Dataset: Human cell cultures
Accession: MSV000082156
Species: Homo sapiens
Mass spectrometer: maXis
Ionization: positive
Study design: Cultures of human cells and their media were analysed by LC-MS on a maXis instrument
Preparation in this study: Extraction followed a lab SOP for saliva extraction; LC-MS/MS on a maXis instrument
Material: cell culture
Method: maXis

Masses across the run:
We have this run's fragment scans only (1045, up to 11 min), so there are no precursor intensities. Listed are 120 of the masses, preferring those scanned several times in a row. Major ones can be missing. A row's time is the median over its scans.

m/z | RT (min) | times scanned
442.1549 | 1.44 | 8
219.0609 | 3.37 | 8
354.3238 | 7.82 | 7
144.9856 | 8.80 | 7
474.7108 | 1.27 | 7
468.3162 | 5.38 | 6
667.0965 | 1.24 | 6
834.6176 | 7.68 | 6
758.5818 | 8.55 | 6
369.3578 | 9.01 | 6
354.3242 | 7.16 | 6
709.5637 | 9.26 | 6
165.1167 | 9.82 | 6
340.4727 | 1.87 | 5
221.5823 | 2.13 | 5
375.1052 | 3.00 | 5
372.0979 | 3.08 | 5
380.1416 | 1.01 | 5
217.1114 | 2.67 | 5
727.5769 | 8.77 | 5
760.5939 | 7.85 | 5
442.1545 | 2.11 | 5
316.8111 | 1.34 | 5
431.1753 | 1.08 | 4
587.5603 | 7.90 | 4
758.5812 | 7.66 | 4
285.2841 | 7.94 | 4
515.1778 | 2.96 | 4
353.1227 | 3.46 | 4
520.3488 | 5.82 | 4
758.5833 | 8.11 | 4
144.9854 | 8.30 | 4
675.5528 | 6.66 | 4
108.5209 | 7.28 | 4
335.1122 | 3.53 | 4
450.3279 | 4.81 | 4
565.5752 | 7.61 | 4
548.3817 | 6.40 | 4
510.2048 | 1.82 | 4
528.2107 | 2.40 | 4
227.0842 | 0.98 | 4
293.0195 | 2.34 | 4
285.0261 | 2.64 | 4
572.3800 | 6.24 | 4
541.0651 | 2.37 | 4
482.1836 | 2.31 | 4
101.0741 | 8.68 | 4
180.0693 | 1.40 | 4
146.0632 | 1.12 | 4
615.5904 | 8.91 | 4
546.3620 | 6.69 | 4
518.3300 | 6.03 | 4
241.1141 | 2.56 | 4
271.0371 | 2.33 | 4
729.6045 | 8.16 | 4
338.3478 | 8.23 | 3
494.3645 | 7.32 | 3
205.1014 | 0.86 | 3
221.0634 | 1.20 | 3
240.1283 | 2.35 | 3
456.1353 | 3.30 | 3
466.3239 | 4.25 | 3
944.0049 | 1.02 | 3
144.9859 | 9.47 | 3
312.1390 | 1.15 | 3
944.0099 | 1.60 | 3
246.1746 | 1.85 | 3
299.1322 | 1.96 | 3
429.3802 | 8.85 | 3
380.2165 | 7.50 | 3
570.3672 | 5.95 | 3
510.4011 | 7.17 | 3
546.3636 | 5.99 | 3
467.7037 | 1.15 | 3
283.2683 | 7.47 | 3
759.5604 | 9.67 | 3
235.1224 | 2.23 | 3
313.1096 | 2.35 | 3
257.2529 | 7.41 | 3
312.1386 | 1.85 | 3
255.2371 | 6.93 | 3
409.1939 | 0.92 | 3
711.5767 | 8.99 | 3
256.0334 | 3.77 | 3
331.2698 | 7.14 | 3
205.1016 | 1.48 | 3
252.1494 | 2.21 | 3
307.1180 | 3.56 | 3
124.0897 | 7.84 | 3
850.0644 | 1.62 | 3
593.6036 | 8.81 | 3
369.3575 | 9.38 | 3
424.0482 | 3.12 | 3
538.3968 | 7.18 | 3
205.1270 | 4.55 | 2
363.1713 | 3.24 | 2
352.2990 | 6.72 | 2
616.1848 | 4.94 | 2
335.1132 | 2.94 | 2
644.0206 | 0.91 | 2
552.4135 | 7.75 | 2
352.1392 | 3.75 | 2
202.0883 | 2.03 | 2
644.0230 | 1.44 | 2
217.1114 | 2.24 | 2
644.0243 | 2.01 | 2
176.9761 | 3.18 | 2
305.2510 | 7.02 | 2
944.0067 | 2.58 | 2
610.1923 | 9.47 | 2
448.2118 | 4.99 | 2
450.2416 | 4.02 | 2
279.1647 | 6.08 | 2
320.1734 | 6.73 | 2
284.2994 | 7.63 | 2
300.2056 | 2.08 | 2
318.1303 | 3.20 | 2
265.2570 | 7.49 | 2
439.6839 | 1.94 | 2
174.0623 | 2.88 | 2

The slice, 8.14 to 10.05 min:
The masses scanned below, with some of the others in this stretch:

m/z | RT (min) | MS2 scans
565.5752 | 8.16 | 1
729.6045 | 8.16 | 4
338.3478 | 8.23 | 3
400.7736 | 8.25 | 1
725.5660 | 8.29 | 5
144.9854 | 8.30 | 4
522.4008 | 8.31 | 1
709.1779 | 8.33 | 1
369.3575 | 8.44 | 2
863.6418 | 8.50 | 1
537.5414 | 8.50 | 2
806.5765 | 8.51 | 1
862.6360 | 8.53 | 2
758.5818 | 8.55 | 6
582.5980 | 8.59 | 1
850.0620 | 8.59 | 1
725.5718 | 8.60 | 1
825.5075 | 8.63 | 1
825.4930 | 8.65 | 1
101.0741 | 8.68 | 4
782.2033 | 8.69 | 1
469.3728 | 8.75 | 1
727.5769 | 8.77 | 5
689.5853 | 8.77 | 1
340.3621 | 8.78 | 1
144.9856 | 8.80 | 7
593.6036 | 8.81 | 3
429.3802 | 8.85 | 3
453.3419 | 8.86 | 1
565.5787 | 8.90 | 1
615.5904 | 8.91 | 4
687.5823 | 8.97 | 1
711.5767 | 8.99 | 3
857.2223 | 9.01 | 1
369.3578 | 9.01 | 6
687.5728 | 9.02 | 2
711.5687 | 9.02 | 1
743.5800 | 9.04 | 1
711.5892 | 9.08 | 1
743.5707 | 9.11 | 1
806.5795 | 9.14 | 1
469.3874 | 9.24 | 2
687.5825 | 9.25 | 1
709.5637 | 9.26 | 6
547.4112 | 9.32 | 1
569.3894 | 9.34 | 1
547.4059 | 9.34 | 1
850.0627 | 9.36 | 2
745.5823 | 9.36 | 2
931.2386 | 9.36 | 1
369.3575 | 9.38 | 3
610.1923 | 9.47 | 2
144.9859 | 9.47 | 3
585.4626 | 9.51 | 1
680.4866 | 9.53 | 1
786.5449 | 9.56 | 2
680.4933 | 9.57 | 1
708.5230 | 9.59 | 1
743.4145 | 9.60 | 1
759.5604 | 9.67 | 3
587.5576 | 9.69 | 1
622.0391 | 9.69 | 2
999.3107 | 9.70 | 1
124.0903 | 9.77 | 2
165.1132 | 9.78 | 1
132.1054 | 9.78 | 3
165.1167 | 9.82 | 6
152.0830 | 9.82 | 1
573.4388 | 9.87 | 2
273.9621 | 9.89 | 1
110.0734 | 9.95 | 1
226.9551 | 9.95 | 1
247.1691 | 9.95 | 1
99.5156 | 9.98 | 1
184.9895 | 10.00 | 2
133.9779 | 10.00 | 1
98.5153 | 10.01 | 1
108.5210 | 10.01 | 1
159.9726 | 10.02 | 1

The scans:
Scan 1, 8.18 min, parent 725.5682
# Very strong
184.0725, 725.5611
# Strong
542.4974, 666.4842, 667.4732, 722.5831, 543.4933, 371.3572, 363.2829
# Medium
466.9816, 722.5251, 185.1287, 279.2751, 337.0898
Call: A weak lead: SM 36:4;O2, C41H77N2O6P, [M+H]+. This scan alone may not settle the call. (p = 0.69).
Fragment ions:
  725.5611: precursor
  666.4842: C38H69NO6P+ (loss of C3H9N)
  542.4974: C36H64NO2+
  185.1287: C9H17N2O2+
  184.0725: C5H15NO4P+

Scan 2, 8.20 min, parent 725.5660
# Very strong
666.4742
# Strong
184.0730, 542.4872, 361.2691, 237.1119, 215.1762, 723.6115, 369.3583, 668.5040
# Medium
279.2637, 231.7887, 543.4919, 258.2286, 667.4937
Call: Tentative composition C41H78N2O6P+.

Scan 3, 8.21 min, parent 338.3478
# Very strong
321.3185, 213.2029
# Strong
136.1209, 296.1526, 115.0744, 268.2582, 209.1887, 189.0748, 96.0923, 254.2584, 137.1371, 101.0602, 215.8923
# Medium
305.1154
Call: Tentative composition C22H44NO+. This scan alone may not settle the call.

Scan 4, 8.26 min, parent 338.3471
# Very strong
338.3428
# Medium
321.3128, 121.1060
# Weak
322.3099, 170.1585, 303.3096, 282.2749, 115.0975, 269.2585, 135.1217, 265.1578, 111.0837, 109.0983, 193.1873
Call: Tentative composition C22H44NO+. This scan alone may not settle the call.

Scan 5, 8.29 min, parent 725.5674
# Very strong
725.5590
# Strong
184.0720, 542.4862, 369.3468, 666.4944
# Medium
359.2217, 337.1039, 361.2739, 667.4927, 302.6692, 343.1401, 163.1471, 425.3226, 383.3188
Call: Tentative composition C41H78N2O6P+. This scan alone may not settle the call. (p = 0.68).
Fragment ions:
  725.5590: precursor
  666.4944: C38H69NO6P+ (loss of C3H9N)
  425.3226: C25H46O3P+
  369.3468: C22H45N2O2+
  163.1471: C12H19+

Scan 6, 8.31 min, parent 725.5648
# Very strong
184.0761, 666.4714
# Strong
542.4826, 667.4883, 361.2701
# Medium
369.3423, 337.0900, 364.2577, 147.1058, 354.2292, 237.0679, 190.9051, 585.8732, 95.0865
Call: Tentative composition C41H78N2O6P+.

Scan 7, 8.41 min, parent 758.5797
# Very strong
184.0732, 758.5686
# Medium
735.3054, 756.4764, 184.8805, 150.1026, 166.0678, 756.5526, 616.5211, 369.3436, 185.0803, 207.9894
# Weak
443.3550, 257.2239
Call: A weak lead: PC 34:2, C42H80NO8P, [M+H]+. (p = 0.52).
Fragment ions:
  758.5686: precursor
  185.0803: C9H13O4+
  184.0732: C5H15NO4P+

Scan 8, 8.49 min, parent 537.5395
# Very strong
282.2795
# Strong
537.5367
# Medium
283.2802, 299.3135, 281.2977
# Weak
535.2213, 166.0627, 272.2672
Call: [M+H]+ of C34H68N2O2; a weak lead is N-[2-(hexadecanoylamino)ethyl]hexadecanamide, CCCCCCCCCCCCCCCC(=O)NCCNC(=O)CCCCCCCCCCCCCCC or something close to it. (p = 0.52).
Fragment ions:
  537.5367: precursor
  282.2795: C18H36NO+
  281.2977: C18H37N2+
Ranked candidates for C34H68N2O2 [M+H]+:
  0.43 N-[2-(hexadecanoylamino)ethyl]hexadecanamide, CCCCCCCCCCCCCCCC(=O)NCCNC(=O)CCCCCCCCCCCCCCC
  0.57 none of these

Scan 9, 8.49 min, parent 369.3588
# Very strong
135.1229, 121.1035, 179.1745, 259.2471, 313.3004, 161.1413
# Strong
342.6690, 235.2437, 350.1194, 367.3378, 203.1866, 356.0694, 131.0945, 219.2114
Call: Tentative composition C27H45+. This scan alone may not settle the call.

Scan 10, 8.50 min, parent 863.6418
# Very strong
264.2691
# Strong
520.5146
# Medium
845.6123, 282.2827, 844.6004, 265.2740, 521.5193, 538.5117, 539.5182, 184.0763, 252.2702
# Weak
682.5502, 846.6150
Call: Likely the lipid Hex2Cer 34:1;O2 (C46H87NO13, [M+H]+). What was isolated is the M+1 isotope of that ion. (p = 0.73)

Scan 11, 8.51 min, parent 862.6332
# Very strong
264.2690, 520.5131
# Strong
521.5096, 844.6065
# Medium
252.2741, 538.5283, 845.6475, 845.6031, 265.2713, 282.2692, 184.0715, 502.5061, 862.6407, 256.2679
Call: Likely the lipid Hex2Cer 34:1;O2 (C46H87NO13, [M+H]+). (p = 0.86).
Fragment ions:
  845.6031: C46H85O13+ (loss of NH3)
  520.5131: C34H66NO2+
  502.5061: C34H64NO+
  264.2690: C18H34N+

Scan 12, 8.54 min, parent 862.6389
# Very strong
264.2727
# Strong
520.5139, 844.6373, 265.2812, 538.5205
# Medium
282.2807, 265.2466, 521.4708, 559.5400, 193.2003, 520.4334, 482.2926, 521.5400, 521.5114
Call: Likely the lipid Hex2Cer 34:1;O2 (C46H87NO13, [M+H]+). (p = 0.76).
Fragment ions:
  538.5205: C34H68NO3+
  520.5139: C34H66NO2+
  520.4334: C32H58NO4+
  482.2926: C22H44NO10+
  282.2807: C18H36NO+
  264.2727: C18H34N+

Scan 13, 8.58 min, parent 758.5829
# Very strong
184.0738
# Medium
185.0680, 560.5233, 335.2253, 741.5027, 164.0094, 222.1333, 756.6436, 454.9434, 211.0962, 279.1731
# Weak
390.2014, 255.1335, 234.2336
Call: Ion C42H81NO8P+, likely [M+H]+ of C42H80NO8P; structure open. This scan alone may not settle the call. (p = 0.83).
Fragment ions:
  335.2253: C20H31O4+
  222.1333: C9H20NO5+
  211.0962: C11H15O4+
  184.0738: C5H15NO4P+

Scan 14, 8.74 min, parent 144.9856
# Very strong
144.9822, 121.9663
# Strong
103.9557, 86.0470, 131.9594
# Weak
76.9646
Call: Tentative composition C5H2N2NaS+. This scan alone may not settle the call. Some main peaks are unassigned, so the spectrum may be mixed.

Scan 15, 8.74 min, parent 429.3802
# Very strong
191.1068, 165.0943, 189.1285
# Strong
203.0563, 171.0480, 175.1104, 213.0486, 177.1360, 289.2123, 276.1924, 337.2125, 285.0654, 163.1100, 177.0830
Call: Tentative composition C29H49O2+. This scan alone may not settle the call.

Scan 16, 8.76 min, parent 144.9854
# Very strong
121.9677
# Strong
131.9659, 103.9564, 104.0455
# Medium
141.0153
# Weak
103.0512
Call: Tentative composition C5H2N2NaS+. This scan alone may not settle the call. Some main peaks are unassigned, so the spectrum may be mixed.

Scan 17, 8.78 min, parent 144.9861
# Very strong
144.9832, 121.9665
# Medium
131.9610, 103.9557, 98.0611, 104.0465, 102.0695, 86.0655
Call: Reads as inorganic or metal-containing ion. This scan alone may not settle the call. (p = 0.73)

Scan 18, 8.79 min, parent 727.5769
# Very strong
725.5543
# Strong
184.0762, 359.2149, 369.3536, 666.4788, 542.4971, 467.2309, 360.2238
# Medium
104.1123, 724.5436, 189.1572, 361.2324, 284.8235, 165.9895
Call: Tentative composition C41H80N2O6P+. This spectrum alone may not be enough to confirm it. (p = 0.51).
Fragment ions:
  542.4971: C36H64NO2+
  369.3536: C27H45+
  165.9895: C3H5NO5P+

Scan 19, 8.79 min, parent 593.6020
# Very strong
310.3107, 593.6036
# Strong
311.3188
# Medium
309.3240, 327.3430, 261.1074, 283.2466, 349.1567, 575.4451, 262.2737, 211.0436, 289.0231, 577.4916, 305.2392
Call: Tentative composition C38H77N2O2+. (p = 0.61).
Fragment ions:
  593.6036: precursor
  310.3107: C20H40NO+
Ranked candidates for C38H76N2O2 [M+H]+:
  0.44 CCCCCCCCCCCCCCCCCC(=O)NCCNC(=O)CCCCCCCCCCCCCCCCC
  0.04 CC(C)CCCCCCCCCCCCCCC(=O)NCCNC(=O)CCCCCCCCCCCCCCC(C)C
  0.52 none of these

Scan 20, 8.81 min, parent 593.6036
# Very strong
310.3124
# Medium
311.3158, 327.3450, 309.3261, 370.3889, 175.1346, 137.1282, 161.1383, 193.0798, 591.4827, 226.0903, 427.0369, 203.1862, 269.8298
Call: Tentative composition C38H77N2O2+. This scan alone may not settle the call. (p = 0.72).
Fragment ions:
  310.3124: C20H40NO+
  309.3261: C20H41N2+
Ranked candidates for C38H76N2O2 [M+H]+:
  0.24 CCCCCCCCCCCCCCCCCC(=O)NCCNC(=O)CCCCCCCCCCCCCCCCC
  0.09 CC(C)CCCCCCCCCCCCCCC(=O)NCCNC(=O)CCCCCCCCCCCCCCC(C)C
  0.67 none of these

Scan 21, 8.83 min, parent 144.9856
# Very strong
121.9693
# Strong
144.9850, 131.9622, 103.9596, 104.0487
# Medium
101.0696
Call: Tentative composition C5H2N2NaS+. This scan alone may not settle the call. Some main peaks are unassigned, so the spectrum may be mixed.

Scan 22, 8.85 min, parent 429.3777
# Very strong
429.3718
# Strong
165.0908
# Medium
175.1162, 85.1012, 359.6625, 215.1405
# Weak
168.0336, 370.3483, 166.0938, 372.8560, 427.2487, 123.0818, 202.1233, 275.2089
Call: Tentative composition C29H49O2+. This scan alone may not settle the call.

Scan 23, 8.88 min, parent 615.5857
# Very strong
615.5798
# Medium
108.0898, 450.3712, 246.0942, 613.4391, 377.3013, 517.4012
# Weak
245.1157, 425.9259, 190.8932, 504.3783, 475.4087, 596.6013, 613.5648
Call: Tentative composition C38H76N2NaO2+. This ion alone may not settle the call.

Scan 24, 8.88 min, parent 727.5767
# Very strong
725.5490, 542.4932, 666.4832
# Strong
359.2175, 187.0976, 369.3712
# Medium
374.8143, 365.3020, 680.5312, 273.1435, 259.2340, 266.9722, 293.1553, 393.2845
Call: Tentative composition C41H80N2O6P+. This spectrum alone may not be enough to confirm it.

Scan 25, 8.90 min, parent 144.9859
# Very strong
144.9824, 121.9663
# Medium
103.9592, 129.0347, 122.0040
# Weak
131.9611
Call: Reads as inorganic or metal-containing ion. This scan alone may not settle the call. (p = 0.76)

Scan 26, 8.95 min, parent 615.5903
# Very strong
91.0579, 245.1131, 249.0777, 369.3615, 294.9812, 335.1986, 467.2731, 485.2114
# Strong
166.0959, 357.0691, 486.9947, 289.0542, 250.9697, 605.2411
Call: Tentative composition C38H76N2NaO2+. This ion alone may not settle the call.

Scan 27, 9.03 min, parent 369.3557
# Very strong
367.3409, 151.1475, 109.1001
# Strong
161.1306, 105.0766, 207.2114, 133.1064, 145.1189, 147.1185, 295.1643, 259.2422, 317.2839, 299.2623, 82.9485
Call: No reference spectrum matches. Candidate ion formulas, none certain: C27H45+, score 0.42.

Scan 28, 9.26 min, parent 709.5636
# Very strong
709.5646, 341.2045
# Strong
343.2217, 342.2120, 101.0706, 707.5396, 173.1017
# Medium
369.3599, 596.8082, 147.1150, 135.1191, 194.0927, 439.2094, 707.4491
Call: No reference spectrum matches. No formula scored well. Small ions: 135.1191 C10H15+, 101.0706 C4H9N2O+.

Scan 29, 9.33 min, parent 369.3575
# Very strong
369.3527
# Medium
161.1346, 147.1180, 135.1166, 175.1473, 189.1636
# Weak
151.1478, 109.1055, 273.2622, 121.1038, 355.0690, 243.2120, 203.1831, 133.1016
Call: Tentatively Cholesterol, CC(C)CCCC(C)C1CCC2C3CC=C4CC(O)CCC4(C)C3CCC12C (C27H46O, [M+H-H2O]+). (p = 0.57). Class: Steroids and steroid derivatives.
Fragment ions:
  369.3527: precursor
  243.2120: C18H27+
  189.1636: C14H21+
  175.1473: C13H19+
  161.1346: C12H17+
  151.1478: C11H19+
  147.1180: C11H15+
  135.1166: C10H15+
  133.1016: C10H13+
Ranked candidates for C27H46O [M+H-H2O]+:
  0.57 Cholesterol, CC(C)CCCC(C)C1CCC2C3CC=C4CC(O)CCC4(C)C3CCC12C
  0.43 none of these

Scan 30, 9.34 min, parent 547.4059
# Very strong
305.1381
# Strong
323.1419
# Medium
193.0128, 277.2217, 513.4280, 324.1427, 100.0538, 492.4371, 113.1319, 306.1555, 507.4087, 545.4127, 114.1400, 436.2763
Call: Tentative composition C33H55O6+. (p = 0.56).
Fragment ions:
  305.1381: C17H21O5+
  193.0128: C9H5O5+
  113.1319: C8H17+
Ranked candidates for C33H54O6 [M+H]+:
  0.40 trioctyl benzene-1,2,4-tricarboxylate, CCCCCCCCOC(=O)c1ccc(C(=O)OCCCCCCCC)c(C(=O)OCCCCCCCC)c1
  0.05 Tris(2-ethylhexyl)trimellitate, CCCCC(CC)COC(=O)c1ccc(C(=O)OCC(CC)CCCC)c(C(=O)OCC(CC)CCCC)c1
  0.55 none of these

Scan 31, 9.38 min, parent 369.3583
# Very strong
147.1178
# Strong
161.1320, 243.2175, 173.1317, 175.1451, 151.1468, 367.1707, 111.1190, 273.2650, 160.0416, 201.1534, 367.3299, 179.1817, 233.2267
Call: Composition C27H45+; not identified further. This scan alone may not settle the call.

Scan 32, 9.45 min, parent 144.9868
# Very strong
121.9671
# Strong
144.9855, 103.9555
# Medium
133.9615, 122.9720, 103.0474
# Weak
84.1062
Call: Reads as inorganic or metal-containing ion. This scan alone may not settle the call. (p = 0.71)

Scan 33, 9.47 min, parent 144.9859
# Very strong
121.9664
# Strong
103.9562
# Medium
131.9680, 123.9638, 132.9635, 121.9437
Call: Reads as inorganic or metal-containing ion. This scan alone may not settle the call. (p = 0.73)

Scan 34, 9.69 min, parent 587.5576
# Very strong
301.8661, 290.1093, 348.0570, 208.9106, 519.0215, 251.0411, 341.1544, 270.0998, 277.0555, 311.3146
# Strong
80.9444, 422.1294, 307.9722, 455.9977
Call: Composition C36H72N2NaO2+; not identified further. This ion alone may not settle the call.

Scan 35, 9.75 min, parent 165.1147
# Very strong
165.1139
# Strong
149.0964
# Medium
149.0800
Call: Ion C8H13N4+, likely [M+H]+ of C8H12N4; structure open. This scan alone may not settle the call. (p = 0.90).
Ranked candidates for C8H12N4 [M+H]+:
  0.44 N'-(4,6-dimethylpyrimidin-2-yl)ethanimidamide, CC(N)=Nc1nc(C)cc(C)n1
  0.56 none of these

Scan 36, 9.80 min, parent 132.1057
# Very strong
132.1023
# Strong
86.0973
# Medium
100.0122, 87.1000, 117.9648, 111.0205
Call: Ion C6H14NO2+, likely [M+H]+ of C6H13NO2; structure open.

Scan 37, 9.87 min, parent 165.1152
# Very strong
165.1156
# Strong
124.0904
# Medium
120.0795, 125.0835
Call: Composition C8H13N4+; not identified further. This scan alone may not settle the call.

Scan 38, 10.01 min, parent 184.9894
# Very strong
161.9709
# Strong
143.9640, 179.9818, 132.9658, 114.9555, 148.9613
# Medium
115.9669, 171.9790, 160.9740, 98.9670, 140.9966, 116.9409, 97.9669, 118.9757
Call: Reads as inorganic or metal-containing ion. (p = 0.80)

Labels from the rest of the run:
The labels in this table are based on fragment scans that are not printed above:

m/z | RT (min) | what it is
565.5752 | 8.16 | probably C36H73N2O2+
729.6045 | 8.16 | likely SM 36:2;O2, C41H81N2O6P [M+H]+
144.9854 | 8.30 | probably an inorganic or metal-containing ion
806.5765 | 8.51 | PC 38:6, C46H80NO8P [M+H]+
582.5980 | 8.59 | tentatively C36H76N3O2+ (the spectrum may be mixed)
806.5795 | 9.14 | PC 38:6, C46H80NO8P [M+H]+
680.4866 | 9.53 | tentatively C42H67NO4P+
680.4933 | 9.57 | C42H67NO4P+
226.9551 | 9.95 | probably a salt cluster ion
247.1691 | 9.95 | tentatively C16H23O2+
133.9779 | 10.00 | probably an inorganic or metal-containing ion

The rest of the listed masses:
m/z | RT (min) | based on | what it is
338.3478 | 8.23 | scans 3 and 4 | tentatively C22H44NO+
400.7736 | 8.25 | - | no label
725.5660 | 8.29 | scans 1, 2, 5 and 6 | tentatively SM 36:4;O2, C41H77N2O6P [M+H]+
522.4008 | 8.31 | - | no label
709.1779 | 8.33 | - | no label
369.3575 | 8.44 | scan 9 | tentatively C27H45+
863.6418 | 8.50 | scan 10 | perhaps an isotope peak of C46H88NO13+
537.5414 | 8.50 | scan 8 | tentatively N-[2-(hexadecanoylamino)ethyl]hexadecanamide or an isomer, C34H68N2O2 [M+H]+, usually a lab contaminant
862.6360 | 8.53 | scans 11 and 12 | likely Hex2Cer 34:1;O2, C46H87NO13 [M+H]+
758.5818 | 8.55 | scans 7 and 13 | tentatively PC 34:2, C42H80NO8P [M+H]+
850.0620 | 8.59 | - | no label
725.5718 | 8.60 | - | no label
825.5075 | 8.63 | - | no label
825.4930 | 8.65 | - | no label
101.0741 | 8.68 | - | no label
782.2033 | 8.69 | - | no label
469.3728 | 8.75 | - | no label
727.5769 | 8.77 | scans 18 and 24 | tentatively C41H80N2O6P+
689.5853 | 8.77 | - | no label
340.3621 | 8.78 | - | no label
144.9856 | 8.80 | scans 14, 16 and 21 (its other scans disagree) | tentatively C5H2N2NaS+ (the spectrum may be mixed)
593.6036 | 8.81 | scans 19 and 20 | tentatively C38H77N2O2+
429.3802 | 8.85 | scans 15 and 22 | tentatively C29H49O2+
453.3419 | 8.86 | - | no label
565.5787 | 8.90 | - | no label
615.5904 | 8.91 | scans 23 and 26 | tentatively C38H76N2NaO2+
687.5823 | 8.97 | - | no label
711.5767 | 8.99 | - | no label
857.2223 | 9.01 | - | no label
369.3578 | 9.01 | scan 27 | no label
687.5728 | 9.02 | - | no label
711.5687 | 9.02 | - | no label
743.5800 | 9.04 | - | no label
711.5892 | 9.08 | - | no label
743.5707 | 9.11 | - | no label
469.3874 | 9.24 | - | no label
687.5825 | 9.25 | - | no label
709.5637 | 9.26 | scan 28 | no label
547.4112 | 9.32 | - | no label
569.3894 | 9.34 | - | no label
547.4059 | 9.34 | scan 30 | tentatively C33H55O6+
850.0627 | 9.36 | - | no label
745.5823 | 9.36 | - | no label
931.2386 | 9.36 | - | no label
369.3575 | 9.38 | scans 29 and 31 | tentatively Cholesterol, C27H46O [M+H-H2O]+
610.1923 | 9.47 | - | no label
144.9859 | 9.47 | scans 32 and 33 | probably an inorganic or metal-containing ion
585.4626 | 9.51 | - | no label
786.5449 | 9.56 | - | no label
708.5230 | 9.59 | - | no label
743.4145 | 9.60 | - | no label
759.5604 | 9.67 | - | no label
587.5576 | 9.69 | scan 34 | probably C36H72N2NaO2+
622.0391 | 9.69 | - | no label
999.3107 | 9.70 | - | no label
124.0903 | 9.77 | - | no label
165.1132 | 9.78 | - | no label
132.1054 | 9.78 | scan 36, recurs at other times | probably C6H13NO2 [M+H]+ (perhaps background, or a peak's tail)
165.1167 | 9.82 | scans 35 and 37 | probably C8H12N4 [M+H]+
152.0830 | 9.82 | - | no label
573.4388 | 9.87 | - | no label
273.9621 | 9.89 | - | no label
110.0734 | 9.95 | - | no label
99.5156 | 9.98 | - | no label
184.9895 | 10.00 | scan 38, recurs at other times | probably an inorganic or metal-containing ion (perhaps background, or a peak's tail)
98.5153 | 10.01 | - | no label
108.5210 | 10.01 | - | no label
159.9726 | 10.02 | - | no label